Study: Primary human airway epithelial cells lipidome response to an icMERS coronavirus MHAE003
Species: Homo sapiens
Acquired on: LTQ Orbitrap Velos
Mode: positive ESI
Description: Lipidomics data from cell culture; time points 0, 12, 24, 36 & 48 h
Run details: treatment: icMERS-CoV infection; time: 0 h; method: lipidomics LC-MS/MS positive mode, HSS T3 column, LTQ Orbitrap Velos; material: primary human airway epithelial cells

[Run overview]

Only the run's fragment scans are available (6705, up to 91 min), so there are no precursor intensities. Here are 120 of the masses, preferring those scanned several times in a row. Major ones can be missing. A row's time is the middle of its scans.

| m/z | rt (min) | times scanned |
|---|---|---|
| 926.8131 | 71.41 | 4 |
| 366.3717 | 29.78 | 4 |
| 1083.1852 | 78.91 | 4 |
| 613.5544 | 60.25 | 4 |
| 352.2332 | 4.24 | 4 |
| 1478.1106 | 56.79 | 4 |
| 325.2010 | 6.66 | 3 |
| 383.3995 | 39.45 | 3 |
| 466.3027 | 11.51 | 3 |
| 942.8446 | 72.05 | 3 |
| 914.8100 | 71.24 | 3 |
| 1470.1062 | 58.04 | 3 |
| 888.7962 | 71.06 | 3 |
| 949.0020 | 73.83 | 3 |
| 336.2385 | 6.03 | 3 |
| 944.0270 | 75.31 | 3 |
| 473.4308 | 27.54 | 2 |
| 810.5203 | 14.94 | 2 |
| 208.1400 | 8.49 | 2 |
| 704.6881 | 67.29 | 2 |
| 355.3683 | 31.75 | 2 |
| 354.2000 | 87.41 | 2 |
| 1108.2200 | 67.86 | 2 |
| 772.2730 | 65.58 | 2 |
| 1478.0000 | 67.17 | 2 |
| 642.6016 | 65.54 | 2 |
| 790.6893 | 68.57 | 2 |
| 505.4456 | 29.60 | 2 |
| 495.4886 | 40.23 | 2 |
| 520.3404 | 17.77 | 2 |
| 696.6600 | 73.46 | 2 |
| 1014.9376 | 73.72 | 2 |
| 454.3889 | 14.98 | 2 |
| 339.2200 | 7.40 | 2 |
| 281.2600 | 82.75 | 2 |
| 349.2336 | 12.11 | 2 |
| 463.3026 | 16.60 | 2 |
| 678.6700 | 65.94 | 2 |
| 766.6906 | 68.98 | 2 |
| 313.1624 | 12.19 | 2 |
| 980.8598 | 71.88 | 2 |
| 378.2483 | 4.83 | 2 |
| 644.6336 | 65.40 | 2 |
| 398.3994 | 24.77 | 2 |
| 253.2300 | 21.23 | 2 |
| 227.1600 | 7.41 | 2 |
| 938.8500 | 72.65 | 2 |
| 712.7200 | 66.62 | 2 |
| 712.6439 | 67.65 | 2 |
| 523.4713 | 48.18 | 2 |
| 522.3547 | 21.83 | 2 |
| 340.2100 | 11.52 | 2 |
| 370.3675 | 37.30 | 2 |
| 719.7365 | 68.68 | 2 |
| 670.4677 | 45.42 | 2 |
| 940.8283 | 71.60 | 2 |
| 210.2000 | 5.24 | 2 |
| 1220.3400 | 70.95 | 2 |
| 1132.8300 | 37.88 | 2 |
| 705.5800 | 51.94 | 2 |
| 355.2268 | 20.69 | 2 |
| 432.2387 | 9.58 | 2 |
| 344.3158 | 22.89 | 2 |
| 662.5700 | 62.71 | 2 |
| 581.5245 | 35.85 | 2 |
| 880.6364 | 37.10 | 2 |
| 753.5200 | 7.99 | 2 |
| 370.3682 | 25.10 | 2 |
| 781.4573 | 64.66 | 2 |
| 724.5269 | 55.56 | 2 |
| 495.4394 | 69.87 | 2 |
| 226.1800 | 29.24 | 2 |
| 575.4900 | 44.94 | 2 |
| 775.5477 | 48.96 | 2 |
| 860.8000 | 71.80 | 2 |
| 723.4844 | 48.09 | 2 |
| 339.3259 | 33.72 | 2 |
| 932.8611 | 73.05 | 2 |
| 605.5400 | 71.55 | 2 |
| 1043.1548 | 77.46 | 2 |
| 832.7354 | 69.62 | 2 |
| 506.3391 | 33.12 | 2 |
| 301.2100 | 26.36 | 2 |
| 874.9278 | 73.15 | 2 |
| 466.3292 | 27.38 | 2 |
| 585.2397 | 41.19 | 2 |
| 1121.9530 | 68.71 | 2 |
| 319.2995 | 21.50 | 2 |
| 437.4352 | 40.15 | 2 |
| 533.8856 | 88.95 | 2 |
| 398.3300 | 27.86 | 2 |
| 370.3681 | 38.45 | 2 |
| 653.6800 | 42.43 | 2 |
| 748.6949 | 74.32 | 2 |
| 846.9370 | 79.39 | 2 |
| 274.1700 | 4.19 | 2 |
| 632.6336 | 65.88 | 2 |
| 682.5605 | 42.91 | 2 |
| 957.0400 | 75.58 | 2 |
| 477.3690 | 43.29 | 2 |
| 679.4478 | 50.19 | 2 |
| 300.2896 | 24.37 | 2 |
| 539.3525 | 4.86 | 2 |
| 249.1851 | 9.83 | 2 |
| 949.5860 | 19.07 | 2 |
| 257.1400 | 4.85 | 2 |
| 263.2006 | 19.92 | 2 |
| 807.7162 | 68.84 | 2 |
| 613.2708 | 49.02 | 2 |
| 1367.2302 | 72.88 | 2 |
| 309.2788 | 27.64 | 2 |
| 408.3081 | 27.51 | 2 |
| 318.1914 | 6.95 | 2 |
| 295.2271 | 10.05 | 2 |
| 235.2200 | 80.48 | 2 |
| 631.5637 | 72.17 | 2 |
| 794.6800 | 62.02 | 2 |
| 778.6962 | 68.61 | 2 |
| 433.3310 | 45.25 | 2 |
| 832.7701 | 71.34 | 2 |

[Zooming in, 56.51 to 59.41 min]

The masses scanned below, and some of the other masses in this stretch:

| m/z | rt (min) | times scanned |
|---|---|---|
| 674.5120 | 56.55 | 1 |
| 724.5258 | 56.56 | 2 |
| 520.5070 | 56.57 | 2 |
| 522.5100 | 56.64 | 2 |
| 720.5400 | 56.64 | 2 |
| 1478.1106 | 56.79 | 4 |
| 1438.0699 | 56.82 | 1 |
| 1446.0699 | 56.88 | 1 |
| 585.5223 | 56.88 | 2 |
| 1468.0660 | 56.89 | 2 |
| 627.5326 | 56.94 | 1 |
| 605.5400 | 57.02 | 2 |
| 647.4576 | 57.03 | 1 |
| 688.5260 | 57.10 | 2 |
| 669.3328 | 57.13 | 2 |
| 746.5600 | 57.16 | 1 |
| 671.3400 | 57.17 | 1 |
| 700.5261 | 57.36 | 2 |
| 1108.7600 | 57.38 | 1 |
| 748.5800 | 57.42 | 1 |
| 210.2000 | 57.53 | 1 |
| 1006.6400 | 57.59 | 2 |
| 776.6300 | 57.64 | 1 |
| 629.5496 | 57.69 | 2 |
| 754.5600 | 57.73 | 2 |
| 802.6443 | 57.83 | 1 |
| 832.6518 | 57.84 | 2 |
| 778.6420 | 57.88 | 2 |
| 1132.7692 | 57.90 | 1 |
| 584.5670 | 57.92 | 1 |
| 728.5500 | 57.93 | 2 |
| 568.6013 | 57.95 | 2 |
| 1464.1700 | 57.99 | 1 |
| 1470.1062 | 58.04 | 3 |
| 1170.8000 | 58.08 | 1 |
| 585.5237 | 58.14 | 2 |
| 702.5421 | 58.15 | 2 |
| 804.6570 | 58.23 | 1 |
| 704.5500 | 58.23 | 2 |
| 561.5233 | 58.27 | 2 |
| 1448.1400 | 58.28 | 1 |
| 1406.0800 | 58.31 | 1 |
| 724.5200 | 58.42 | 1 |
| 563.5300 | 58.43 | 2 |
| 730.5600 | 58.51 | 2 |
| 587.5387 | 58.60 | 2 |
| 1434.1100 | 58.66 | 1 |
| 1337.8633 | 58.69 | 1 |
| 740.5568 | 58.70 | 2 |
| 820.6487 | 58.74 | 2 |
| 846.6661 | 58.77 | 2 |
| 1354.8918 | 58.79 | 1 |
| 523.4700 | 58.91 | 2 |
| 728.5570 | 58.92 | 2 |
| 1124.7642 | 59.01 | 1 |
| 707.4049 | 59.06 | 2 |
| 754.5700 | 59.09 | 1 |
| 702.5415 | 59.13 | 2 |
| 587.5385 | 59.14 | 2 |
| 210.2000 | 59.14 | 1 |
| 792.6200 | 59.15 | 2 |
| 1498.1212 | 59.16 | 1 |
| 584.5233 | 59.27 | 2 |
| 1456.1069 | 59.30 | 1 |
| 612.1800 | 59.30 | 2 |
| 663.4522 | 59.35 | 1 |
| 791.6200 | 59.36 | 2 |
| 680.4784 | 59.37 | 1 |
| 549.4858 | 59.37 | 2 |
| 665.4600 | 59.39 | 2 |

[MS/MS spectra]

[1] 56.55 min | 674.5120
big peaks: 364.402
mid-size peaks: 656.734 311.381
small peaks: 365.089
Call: Ion formula probably C37H73NO7P+. Much of the strong signal is not assigned to this ion.

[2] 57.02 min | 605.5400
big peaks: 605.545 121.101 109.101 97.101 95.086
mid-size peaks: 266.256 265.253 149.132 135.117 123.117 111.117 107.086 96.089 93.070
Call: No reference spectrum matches. Formula candidates: C39H74O2P+ 0.51; C41H69N2O+ 0.48. If right, neutral C39H73O2P, [M+H]+. By mass alone: 149.132 C11H17+, 135.117 C10H15+, 123.117 C9H15+, 121.101 C9H13+, 111.117 C8H15+, 109.101 C8H13+, 107.086 C8H11+, 97.101 C7H13+, 95.086 C7H11+, 93.070 C7H9+.

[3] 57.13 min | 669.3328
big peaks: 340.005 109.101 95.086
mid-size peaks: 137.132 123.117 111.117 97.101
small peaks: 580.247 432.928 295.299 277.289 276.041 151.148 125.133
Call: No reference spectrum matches. No formula scored well. By mass alone: 137.132 C10H17+, 123.117 C9H15+, 111.117 C8H15+, 109.101 C8H13+, 97.101 C7H13+, 95.086 C7H11+.

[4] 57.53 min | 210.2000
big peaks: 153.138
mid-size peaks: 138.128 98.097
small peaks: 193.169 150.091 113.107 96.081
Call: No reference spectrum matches. No formula scored well.

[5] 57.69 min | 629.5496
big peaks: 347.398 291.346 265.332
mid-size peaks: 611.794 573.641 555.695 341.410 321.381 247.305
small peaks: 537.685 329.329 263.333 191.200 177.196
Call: Ion formula probably C41H73O4+. Much of the strong signal is not assigned to this ion.

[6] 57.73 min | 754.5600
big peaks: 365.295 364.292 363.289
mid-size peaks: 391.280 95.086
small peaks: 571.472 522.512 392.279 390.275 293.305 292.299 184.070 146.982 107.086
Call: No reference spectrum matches. No formula scored well. By mass alone: 107.086 C8H11+, 95.086 C7H11+.

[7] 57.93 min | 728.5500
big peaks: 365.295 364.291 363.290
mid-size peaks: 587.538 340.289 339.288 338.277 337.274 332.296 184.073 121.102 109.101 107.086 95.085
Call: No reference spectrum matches. No formula scored well. By mass alone: 121.102 C9H13+, 109.101 C8H13+, 107.086 C8H11+, 95.085 C7H11+.

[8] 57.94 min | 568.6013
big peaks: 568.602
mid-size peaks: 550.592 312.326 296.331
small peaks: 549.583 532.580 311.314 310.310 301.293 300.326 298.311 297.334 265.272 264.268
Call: Likely formula C37H77NO2 ([M+H]+, ion C37H78NO2+).
Peaks:
  m/z 568.602 C37H78NO2+ precursor
  m/z 550.592 C37H76NO+ (loss of H2O)
  m/z 532.580 C37H74N+ (loss of 2 H2O)
  m/z 312.326 C20H42NO+
  m/z 310.310 C20H40NO+
  m/z 300.326 C19H42NO+
  m/z 298.311 C19H40NO+
  m/z 296.331 C20H42N+
  m/z 264.268 C18H34N+
Candidates for C37H77NO2 [M+H]+, with the chance of each:
  0.41 1-[2-hydroxyoctadecyl(methyl)amino]octadecan-2-ol, CCCCCCCCCCCCCCCCC(O)CN(C)CC(O)CCCCCCCCCCCCCCCC
  0.06 CCCCCCCCCCCCCCCCCC[N+](C)([O-])CC(O)CCCCCCCCCCCCCCCC (in silico)
  0.53 other

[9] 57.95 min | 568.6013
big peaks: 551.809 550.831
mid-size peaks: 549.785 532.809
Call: Ion formula probably C37H78NO2+.

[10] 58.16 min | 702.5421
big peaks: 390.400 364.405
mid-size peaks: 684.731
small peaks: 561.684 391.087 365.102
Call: The ion is C39H77NO7P+. Likely class: Glycerophospholipids. This scan alone may not settle the call.

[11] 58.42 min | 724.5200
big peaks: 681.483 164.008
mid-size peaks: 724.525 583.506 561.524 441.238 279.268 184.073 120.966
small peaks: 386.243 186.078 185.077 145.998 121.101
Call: The ion is C39H76NNaO7P+.
Peaks:
  m/z 724.525 C39H76NNaO7P+ precursor
  m/z 681.483 C37H71NaO7P+ (loss of C2H5N)
  m/z 583.506 C37H68NaO3+
  m/z 441.238 C21H39NaO6P+
  m/z 164.008 C2H8NNaO4P+
  m/z 145.998 C2H6NNaO3P+

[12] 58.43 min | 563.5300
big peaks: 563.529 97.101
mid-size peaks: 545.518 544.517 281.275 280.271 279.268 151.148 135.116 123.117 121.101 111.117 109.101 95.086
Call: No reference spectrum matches. No formula scored well. Losses from the precursor: H2O to 545.518. By mass alone: 151.148 C11H19+, 123.117 C9H15+, 121.101 C9H13+, 111.117 C8H15+, 109.101 C8H13+, 97.101 C7H13+, 95.086 C7H11+.

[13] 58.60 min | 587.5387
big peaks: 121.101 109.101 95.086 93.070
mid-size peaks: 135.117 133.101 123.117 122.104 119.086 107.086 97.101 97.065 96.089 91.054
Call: Ion formula probably C39H71O3+.
Peaks:
  m/z 135.117 C10H15+
  m/z 133.101 C10H13+
  m/z 123.117 C9H15+
  m/z 121.101 C9H13+
  m/z 119.086 C9H11+
  m/z 109.101 C8H13+
  m/z 107.086 C8H11+
  m/z 97.101 C7H13+
  m/z 97.065 C6H9O+
  m/z 95.086 C7H11+
  m/z 93.070 C7H9+
  m/z 91.054 C7H7+

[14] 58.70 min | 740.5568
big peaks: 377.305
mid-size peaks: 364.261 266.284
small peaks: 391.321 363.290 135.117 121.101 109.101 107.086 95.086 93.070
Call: The ion is C42H79NO7P+. Likely class: Glycerophospholipids.
Peaks:
  m/z 391.321 C25H43O3+
  m/z 377.305 C24H41O3+
  m/z 363.290 C23H39O3+
  m/z 266.284 C18H36N+
  m/z 135.117 C10H15+
  m/z 121.101 C9H13+
  m/z 109.101 C8H13+
  m/z 107.086 C8H11+
  m/z 95.086 C7H11+
  m/z 93.070 C7H9+

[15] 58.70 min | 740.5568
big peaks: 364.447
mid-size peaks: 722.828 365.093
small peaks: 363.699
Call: Ion formula probably C42H79NO7P+. Much of the strong signal is not assigned to this ion.

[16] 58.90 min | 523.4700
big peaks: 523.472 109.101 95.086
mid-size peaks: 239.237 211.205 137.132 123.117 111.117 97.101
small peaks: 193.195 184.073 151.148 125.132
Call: Ion formula probably C33H63O4+.
Peaks:
  m/z 523.472 C33H63O4+ precursor
  m/z 239.237 C16H31O+
  m/z 211.205 C14H27O+
  m/z 193.195 C14H25+
  m/z 151.148 C11H19+
  m/z 137.132 C10H17+
  m/z 123.117 C9H15+
  m/z 111.117 C8H15+
  m/z 109.101 C8H13+
  m/z 97.101 C7H13+
  m/z 95.086 C7H11+

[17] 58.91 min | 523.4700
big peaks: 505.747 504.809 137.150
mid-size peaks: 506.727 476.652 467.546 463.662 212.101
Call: The ion is C33H63O4+. This scan alone may not settle the call.

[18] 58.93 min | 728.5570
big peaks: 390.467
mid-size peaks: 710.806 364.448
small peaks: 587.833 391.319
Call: Ion formula probably C41H79NO7P+. Much of the strong signal is not assigned to this ion.

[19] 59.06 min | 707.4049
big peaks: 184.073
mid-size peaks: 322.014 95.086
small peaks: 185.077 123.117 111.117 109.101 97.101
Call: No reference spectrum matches. No formula scored well. By mass alone: 109.101 C8H13+, 97.101 C7H13+, 95.086 C7H11+.

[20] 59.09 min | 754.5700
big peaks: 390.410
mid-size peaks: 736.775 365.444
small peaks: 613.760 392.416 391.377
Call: The ion is C43H81NO7P+. Likely class: Glycerophospholipids. This scan alone may not settle the call.
Peaks:
  m/z 390.410 C27H52N+

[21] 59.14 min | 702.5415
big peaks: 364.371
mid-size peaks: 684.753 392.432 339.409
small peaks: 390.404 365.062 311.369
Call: Likely formula C39H78NO8P ([M+H-H2O]+, ion C39H77NO7P+). This scan alone may not settle the call.
Peaks:
  m/z 311.369 C22H47+

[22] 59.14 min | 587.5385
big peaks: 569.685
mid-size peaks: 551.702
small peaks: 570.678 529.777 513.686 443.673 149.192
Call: Ion formula probably C39H71O3+. This scan alone may not settle the call. Much of the strong signal is not assigned to this ion.

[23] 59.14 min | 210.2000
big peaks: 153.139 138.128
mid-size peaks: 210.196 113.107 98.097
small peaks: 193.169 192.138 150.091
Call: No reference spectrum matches. No formula scored well.

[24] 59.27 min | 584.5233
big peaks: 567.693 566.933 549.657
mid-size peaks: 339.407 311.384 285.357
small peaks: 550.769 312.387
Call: The ion is C35H70NO5+. This scan alone may not settle the call. Much of the strong signal is not assigned to this ion.

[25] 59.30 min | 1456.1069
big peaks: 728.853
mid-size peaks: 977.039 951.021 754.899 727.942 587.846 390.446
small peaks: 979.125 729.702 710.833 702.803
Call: Ion formula probably C82H157N2O14P2+. Another ion of the same compound would help confirm this. Much of the strong signal is not assigned to this ion.

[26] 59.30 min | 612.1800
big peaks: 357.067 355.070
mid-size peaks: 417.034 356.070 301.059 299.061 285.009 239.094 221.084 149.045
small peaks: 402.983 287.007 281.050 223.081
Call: Reads as siloxane background ion. This scan alone may not settle the call.

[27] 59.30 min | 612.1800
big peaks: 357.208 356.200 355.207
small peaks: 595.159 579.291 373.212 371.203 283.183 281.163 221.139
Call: Reads as siloxane background ion. This scan alone may not settle the call.

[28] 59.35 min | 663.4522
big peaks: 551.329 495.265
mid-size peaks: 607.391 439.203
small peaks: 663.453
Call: Likely Tris(2,4-di-tert-butylphenyl)phosphate, CC(C)(C)c1ccc(OP(=O)(Oc2ccc(C(C)(C)C)cc2C(C)(C)C)Oc2ccc(C(C)(C)C)cc2C(C)(C)C)c(C(C)(C)C)c1 (C42H63O4P, [M+H]+). Likely class: Organic phosphoric acids and derivatives.
Peaks:
  m/z 663.453 C42H64O4P+ precursor
  m/z 607.391 C38H56O4P+ (loss of C4H8)
  m/z 551.329 C34H48O4P+
  m/z 495.265 C30H40O4P+
  m/z 439.203 C26H32O4P+
Candidates for C42H63O4P [M+H]+, with the chance of each:
  0.80 Tris(2,4-di-tert-butylphenyl)phosphate, CC(C)(C)c1ccc(OP(=O)(Oc2ccc(C(C)(C)C)cc2C(C)(C)C)Oc2ccc(C(C)(C)C)cc2C(C)(C)C)c(C(C)(C)C)c1
  0.04 tris(3,5-ditert-butylphenyl) phosphate, CC(C)(C)c1cc(OP(=O)(Oc2cc(C(C)(C)C)cc(C(C)(C)C)c2)Oc2cc(C(C)(C)C)cc(C(C)(C)C)c2)cc(C(C)(C)C)c1
  0.16 other

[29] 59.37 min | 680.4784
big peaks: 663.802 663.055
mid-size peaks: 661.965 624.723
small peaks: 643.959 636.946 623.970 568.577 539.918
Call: Ion formula probably C42H67NO4P+. Another ion of the same compound would help confirm this. Much of the strong signal is not assigned to this ion.

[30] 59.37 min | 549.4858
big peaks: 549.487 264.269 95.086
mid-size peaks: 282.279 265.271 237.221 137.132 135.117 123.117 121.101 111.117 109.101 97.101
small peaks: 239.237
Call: The ion is C35H65O4+. This scan alone may not settle the call.
Peaks:
  m/z 549.487 C35H65O4+ precursor
  m/z 239.237 C16H31O+
  m/z 237.221 C16H29O+
  m/z 137.132 C10H17+
  m/z 135.117 C10H15+
  m/z 123.117 C9H15+
  m/z 121.101 C9H13+
  m/z 111.117 C8H15+
  m/z 109.101 C8H13+
  m/z 97.101 C7H13+
  m/z 95.086 C7H11+

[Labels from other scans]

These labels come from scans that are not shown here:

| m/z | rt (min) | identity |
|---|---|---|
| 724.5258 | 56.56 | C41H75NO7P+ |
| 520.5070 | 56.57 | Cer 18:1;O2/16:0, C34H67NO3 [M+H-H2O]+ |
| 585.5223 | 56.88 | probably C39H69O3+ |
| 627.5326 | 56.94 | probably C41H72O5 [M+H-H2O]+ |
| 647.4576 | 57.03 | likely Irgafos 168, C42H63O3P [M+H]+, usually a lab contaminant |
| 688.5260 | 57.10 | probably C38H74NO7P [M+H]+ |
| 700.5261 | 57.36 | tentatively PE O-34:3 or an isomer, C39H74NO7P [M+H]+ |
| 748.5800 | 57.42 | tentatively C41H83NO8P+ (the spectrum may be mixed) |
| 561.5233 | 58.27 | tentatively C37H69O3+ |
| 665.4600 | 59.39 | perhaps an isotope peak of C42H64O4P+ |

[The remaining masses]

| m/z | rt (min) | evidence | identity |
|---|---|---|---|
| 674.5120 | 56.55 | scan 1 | tentatively C37H73NO7P+ (the spectrum may be mixed) |
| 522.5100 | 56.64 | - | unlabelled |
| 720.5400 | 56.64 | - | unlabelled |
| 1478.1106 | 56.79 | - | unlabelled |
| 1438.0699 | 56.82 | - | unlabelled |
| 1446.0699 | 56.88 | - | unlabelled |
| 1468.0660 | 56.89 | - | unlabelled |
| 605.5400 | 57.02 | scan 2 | unlabelled |
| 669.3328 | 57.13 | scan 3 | unlabelled |
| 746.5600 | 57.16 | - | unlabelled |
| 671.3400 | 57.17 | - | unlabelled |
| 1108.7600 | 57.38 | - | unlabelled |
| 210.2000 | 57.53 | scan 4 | unlabelled |
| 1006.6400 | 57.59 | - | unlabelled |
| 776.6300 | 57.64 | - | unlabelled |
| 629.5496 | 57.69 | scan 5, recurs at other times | tentatively C41H73O4+ (the spectrum may be mixed) (perhaps background, or a peak's tail) |
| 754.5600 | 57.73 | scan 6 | unlabelled |
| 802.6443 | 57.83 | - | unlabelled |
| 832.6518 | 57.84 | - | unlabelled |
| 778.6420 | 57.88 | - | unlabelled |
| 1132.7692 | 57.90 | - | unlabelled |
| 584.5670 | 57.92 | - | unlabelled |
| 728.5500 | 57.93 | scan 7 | unlabelled |
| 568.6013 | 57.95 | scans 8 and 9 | probably C37H77NO2 [M+H]+ |
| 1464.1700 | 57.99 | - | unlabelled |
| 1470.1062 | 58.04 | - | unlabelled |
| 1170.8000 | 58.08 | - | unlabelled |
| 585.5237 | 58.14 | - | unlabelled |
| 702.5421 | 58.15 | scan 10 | probably C39H77NO7P+ |
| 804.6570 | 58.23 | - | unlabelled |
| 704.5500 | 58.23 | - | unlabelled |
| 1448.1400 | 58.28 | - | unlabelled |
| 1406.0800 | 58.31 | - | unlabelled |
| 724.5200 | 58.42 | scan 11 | C39H76NNaO7P+ |
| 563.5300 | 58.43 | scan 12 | unlabelled |
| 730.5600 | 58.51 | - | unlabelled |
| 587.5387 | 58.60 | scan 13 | tentatively C39H71O3+ |
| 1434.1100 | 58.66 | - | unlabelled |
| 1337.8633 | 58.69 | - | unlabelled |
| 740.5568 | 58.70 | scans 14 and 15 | C42H79NO7P+ |
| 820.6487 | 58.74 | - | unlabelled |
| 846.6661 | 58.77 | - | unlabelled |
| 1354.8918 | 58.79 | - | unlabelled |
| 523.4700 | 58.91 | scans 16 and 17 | tentatively C33H63O4+ |
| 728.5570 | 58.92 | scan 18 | tentatively C41H79NO7P+ (the spectrum may be mixed) |
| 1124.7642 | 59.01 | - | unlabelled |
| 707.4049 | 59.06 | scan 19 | unlabelled |
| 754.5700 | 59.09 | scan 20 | probably C43H81NO7P+ |
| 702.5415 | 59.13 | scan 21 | probably C39H78NO8P [M+H-H2O]+ |
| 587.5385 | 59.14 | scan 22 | tentatively C39H71O3+ (the spectrum may be mixed) |
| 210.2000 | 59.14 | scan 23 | unlabelled |
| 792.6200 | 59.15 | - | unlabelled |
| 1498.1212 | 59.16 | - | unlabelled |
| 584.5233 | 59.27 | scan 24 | probably C35H70NO5+ (the spectrum may be mixed) |
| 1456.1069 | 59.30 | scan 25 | tentatively C82H157N2O14P2+ (the spectrum may be mixed) |
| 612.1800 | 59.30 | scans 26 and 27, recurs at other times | probably a siloxane background ion (perhaps background, or a peak's tail) |
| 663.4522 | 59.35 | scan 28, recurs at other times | likely Tris(2,4-di-tert-butylphenyl)phosphate, C42H63O4P [M+H]+, usually a lab contaminant (perhaps background, or a peak's tail) |
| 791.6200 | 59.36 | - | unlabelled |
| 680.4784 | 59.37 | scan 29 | tentatively C42H67NO4P+ (the spectrum may be mixed) |
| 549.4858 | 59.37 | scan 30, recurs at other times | probably C35H65O4+ (perhaps background, or a peak's tail) |